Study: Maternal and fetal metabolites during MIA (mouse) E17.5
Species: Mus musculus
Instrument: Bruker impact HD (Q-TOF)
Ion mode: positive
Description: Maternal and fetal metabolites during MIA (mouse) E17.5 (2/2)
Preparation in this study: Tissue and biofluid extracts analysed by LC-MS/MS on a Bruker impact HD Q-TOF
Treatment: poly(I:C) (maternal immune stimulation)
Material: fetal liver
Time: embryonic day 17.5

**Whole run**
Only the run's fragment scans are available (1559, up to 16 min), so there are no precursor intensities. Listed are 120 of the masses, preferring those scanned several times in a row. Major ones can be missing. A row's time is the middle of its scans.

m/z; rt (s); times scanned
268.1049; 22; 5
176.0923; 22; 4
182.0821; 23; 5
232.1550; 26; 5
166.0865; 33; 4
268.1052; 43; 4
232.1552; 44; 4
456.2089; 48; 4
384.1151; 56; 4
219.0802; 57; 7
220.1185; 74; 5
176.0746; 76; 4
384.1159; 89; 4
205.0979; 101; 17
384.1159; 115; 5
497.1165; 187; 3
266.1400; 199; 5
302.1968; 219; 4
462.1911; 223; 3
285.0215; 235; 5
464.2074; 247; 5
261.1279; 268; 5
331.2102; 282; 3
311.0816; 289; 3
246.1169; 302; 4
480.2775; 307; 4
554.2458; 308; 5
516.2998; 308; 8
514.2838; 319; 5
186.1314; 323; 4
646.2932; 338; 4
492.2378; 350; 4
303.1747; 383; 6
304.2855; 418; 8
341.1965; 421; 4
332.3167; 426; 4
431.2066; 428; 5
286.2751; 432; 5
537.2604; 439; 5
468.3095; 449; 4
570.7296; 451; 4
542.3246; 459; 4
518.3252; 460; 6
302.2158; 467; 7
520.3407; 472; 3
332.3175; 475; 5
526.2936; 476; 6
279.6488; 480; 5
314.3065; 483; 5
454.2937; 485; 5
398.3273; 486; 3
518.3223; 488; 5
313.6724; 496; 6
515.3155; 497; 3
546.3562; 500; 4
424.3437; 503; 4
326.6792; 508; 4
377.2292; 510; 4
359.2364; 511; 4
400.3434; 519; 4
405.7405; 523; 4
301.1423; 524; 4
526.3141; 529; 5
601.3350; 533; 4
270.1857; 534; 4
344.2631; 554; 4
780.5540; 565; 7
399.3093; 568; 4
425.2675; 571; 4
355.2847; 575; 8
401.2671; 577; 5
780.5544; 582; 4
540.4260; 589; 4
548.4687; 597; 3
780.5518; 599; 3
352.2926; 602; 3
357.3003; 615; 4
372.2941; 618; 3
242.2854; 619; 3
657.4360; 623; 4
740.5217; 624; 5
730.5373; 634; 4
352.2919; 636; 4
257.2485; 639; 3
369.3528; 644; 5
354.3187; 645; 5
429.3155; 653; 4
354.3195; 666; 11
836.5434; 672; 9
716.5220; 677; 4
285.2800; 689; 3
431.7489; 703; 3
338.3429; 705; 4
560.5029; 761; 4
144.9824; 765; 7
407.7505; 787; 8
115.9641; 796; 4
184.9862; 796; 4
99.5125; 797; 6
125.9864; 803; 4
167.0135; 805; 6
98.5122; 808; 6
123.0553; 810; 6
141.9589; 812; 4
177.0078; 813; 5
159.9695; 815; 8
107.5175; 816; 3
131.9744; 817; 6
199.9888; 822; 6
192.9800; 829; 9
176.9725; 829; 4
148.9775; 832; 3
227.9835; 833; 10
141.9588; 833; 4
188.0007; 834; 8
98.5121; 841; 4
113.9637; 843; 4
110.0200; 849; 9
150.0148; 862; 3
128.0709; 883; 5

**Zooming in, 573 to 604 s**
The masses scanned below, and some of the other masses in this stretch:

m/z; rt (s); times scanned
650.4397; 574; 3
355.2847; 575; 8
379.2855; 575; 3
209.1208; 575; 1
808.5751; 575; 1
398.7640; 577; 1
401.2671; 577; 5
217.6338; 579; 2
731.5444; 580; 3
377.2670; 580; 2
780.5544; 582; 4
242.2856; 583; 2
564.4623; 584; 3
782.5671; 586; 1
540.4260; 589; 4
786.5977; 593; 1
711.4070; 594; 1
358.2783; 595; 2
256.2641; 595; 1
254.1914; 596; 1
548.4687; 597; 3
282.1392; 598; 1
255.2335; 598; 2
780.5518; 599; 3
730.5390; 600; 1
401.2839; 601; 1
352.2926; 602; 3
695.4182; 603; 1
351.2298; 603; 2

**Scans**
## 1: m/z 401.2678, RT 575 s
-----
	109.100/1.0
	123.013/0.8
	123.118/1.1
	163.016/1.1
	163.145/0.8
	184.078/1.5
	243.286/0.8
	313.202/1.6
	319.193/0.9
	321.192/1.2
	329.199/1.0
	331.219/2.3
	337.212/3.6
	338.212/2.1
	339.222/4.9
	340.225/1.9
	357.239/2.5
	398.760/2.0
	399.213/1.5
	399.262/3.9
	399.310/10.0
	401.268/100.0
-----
Ion formula probably C23H38NaO4+. Another ion of the same compound would help confirm this.

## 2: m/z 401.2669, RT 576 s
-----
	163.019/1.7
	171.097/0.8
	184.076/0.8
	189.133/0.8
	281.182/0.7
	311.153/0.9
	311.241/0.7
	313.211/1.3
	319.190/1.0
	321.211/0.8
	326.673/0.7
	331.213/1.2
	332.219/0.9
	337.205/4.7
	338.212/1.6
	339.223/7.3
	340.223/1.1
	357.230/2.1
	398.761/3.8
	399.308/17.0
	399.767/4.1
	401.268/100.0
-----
The ion is C23H38NaO4+. Another ion of the same compound would help confirm this.

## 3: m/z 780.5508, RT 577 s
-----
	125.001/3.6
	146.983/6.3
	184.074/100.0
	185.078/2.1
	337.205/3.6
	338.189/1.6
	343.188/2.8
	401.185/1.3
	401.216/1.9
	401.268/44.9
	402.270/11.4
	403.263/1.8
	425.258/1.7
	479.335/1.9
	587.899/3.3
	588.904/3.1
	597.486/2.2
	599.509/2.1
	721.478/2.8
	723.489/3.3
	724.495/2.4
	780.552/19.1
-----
C44H79NO8P+; most likely C44H78NO8P as [M+H]+. No structure assigned. Likely class: Glycerophospholipids.
Peak assignments:
780.552 precursor
184.074 C5H15NO4P+

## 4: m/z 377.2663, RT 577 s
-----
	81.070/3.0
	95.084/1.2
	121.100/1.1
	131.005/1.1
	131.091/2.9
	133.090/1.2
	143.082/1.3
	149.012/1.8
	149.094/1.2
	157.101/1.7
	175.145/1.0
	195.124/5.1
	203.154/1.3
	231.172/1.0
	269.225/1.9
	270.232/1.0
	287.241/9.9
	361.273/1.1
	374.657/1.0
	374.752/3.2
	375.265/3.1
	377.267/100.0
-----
The ion is C21H38NaO4+. Another ion of the same compound would help confirm this.

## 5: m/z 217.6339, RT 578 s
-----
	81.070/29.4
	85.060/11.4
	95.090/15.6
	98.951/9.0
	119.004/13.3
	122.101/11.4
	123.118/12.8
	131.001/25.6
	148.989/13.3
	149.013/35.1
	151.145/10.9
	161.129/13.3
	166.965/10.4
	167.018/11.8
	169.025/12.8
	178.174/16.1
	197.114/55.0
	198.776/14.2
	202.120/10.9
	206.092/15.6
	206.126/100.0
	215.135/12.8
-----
No annotation.

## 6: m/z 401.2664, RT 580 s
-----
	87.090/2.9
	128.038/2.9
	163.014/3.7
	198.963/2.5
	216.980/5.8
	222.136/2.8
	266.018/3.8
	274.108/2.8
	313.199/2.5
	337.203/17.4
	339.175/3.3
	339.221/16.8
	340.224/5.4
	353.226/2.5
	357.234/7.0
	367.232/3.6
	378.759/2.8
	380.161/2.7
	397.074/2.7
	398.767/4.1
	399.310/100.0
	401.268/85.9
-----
The ion is C23H38NaO4+. Another ion of the same compound would help confirm this. Some main peaks are unassigned, so the spectrum may be mixed.

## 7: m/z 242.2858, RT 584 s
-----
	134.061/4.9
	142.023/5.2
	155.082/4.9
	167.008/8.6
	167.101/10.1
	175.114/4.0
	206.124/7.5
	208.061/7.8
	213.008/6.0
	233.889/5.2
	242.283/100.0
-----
Ion formula probably C16H36N+. A better scan would help confirm this.

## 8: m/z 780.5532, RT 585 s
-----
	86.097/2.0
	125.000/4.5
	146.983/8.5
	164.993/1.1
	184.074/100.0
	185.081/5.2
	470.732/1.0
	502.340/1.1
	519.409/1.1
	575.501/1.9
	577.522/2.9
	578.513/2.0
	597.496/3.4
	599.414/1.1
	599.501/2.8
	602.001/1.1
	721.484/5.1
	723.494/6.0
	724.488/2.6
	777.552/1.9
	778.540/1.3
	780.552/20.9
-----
Ion formula probably C42H80NNaO8P+. Likely class: Glycerophospholipids.
Peak assignments:
780.552 precursor
723.494 C39H73NaO8P+ (C3H7N lost)
721.484 C39H71NaO8P+ (C3H9N lost)
185.081 C9H13O4+
146.983 C2H5NaO4P+

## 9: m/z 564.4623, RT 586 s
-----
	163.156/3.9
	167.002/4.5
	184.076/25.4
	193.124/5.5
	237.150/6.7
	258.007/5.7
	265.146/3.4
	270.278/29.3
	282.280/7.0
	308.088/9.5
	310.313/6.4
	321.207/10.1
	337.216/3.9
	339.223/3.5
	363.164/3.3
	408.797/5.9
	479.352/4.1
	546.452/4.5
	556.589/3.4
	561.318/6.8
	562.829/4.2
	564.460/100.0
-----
Precursor loses H2O to 546.452. By mass alone: 163.156 C6H19N4O+.

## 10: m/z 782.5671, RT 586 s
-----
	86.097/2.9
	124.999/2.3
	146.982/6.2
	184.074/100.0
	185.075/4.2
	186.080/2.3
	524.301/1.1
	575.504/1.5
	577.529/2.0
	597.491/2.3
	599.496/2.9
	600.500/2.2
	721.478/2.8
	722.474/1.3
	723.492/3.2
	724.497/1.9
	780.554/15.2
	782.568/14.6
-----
Ion formula probably C44H81NO8P+. Likely class: Glycerophospholipids.
Peak assignments:
782.568 precursor
184.074 C5H15NO4P+

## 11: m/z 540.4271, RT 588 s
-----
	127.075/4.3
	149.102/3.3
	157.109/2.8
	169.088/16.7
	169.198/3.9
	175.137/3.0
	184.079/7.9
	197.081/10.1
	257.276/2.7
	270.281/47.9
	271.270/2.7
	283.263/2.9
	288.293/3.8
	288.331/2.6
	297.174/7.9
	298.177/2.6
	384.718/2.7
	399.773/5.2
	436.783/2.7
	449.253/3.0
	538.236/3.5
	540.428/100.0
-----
Ion formula probably C31H58NO6+.
Peak assignments:
540.428 precursor
283.263 C18H35O2+
270.281 C17H36NO+
197.081 C10H13O4+
127.075 C7H11O2+

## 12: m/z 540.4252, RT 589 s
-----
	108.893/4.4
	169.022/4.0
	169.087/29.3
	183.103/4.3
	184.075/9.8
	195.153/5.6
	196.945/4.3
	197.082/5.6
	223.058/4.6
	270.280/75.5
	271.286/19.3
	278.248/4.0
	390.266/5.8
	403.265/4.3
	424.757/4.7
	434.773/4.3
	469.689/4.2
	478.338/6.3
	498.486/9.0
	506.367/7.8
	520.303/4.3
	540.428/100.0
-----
Ion formula probably C31H58NO6+. A better scan would help confirm this.
Peak assignments:
540.428 precursor
278.248 C18H32NO+
270.280 C17H36NO+
197.082 C10H13O4+
183.103 C10H15O3+
169.087 C9H13O3+

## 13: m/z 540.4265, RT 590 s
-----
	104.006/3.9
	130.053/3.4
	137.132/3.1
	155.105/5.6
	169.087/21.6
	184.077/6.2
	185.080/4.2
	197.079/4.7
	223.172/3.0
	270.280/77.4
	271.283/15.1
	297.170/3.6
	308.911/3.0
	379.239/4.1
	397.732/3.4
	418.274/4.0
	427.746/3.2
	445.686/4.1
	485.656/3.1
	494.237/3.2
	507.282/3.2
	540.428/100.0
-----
Ion formula probably C31H58NO6+.
Peak assignments:
540.428 precursor
297.170 C16H25O5+
270.280 C17H36NO+
169.087 C9H13O3+
137.132 C10H17+

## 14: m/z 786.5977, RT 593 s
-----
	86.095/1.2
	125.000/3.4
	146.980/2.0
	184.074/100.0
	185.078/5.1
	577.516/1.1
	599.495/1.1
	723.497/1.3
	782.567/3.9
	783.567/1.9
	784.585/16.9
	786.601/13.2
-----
The ion is C44H85NO8P+. Likely class: Glycerophospholipids.
Peak assignments:
786.601 precursor
184.074 C5H15NO4P+

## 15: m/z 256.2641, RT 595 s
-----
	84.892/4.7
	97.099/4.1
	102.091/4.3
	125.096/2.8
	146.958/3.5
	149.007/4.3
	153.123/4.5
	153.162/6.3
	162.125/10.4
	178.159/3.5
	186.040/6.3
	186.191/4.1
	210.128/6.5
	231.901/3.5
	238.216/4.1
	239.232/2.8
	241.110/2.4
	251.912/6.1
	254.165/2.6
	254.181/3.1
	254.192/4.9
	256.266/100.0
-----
Ion formula probably C16H34NO+. A better scan would help confirm this.

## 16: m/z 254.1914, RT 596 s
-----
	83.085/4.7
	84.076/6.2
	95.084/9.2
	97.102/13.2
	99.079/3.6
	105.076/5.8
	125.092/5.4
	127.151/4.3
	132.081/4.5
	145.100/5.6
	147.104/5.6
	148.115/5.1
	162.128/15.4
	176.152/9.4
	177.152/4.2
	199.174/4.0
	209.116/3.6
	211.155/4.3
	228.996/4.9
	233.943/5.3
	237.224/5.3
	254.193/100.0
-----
Ion formula probably C18H24N+. A better scan would help confirm this.

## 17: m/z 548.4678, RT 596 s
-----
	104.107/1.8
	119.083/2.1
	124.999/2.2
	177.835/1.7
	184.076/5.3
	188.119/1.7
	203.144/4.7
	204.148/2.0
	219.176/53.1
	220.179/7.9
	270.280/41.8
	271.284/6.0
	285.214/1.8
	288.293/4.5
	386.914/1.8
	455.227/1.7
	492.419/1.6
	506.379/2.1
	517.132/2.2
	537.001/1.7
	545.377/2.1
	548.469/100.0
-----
Ranked ion formulas (unconfirmed): C34H62NO4+ 0.73. If C34H62NO4+: fragment formulas: 270.280 C17H36NO+, 219.176 C15H23O+, 203.144 C14H19O+, 184.076 C12H10NO+.

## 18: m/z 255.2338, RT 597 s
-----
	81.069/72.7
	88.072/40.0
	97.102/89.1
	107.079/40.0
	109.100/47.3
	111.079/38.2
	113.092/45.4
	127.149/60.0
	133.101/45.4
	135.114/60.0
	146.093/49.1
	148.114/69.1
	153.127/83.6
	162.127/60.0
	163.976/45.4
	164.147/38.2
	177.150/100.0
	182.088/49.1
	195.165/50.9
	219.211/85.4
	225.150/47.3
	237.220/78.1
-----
The ion is C16H31O2+. A better scan would help confirm this.

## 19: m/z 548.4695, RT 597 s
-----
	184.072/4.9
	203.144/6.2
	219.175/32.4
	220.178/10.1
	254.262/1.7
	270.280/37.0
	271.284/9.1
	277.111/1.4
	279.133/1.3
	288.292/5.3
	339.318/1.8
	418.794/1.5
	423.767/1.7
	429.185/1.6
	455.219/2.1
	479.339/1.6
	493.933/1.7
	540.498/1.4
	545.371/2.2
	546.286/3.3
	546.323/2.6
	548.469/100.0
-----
Ion formula probably C34H62NO4+.
Peak assignments:
548.469 precursor
288.292 C17H38NO2+
270.280 C17H36NO+
219.175 C15H23O+
203.144 C14H19O+

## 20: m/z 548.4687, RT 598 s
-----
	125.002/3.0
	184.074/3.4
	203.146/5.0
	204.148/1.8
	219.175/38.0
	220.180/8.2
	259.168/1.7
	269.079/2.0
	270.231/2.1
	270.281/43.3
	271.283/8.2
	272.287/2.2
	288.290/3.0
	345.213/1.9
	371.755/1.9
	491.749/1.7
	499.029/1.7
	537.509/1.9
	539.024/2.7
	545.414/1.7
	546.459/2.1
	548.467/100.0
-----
Ion formula probably C34H62NO4+.
Peak assignments:
548.467 precursor
288.290 C17H38NO2+
270.281 C17H36NO+
219.175 C15H23O+

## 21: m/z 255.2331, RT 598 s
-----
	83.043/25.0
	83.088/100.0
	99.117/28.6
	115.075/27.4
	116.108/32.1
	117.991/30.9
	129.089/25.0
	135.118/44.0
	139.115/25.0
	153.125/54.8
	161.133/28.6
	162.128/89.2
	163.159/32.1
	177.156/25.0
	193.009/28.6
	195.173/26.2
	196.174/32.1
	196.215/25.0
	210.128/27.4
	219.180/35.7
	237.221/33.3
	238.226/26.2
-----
Ion formula probably C16H31O2+.

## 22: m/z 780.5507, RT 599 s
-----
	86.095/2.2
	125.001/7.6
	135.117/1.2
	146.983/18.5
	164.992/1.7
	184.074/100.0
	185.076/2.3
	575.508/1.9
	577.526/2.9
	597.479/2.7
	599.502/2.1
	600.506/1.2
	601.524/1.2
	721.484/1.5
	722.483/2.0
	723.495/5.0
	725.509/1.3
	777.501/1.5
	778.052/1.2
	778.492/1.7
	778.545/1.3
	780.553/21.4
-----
Ion formula probably C42H80NNaO8P+.
Peak assignments:
780.553 precursor
723.495 C39H73NaO8P+ (C3H7N lost)
146.983 C2H5NaO4P+

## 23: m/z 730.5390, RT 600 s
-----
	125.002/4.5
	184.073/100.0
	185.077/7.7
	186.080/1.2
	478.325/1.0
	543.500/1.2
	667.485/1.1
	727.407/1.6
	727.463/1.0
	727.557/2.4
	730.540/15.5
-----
[M+H]+ of PC 32:2, C40H76NO8P (rule-based lipid annotation).
Peak assignments:
730.540 precursor
184.073 C5H15NO4P+

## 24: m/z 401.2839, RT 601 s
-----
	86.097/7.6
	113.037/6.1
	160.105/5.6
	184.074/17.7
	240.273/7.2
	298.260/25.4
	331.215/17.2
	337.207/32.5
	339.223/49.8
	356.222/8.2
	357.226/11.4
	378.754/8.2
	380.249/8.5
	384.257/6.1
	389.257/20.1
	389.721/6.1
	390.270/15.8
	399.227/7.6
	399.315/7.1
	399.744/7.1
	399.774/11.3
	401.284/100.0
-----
Precursor loses NH3 to 384.257. By mass alone: 86.097 C5H12N+.

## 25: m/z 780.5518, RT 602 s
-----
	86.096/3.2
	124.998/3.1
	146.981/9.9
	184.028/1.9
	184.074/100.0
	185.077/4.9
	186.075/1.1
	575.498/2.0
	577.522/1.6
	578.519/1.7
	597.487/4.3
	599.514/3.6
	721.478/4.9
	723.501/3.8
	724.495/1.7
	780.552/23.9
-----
Ion formula probably C42H80NNaO8P+. Likely class: Glycerophospholipids.
Peak assignments:
780.552 precursor
721.478 C39H71NaO8P+ (C3H9N lost)

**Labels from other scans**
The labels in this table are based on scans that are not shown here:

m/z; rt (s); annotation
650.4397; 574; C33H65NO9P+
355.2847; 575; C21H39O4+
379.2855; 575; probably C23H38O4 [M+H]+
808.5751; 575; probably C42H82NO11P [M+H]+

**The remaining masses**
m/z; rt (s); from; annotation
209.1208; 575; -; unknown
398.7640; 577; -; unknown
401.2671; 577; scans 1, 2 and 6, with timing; probably [M+Na]+ of the molecule that gives 379.2855 (C23H38O4)
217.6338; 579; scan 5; unknown
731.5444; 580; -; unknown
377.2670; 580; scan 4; probably C21H38NaO4+
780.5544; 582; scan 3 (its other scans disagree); probably C44H78NO8P [M+H]+
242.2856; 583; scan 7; tentatively C16H36N+
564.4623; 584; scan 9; unknown
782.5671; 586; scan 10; tentatively C44H81NO8P+
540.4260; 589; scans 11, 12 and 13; tentatively C31H58NO6+
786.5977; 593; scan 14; C44H85NO8P+
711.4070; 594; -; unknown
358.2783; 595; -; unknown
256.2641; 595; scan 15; tentatively C16H34NO+
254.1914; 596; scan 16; tentatively C18H24N+
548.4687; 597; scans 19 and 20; tentatively C34H62NO4+
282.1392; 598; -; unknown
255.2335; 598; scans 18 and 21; probably C16H31O2+
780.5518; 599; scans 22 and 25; tentatively C42H80NNaO8P+
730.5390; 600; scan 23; PC 32:2, C40H76NO8P [M+H]+
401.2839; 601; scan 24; unknown
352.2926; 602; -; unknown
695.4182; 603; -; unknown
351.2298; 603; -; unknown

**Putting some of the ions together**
- At 575 s, 2 masses probably come from one molecule, C23H38O4: 379.2855 [M+H]+ and 401.2671 [M+Na]+.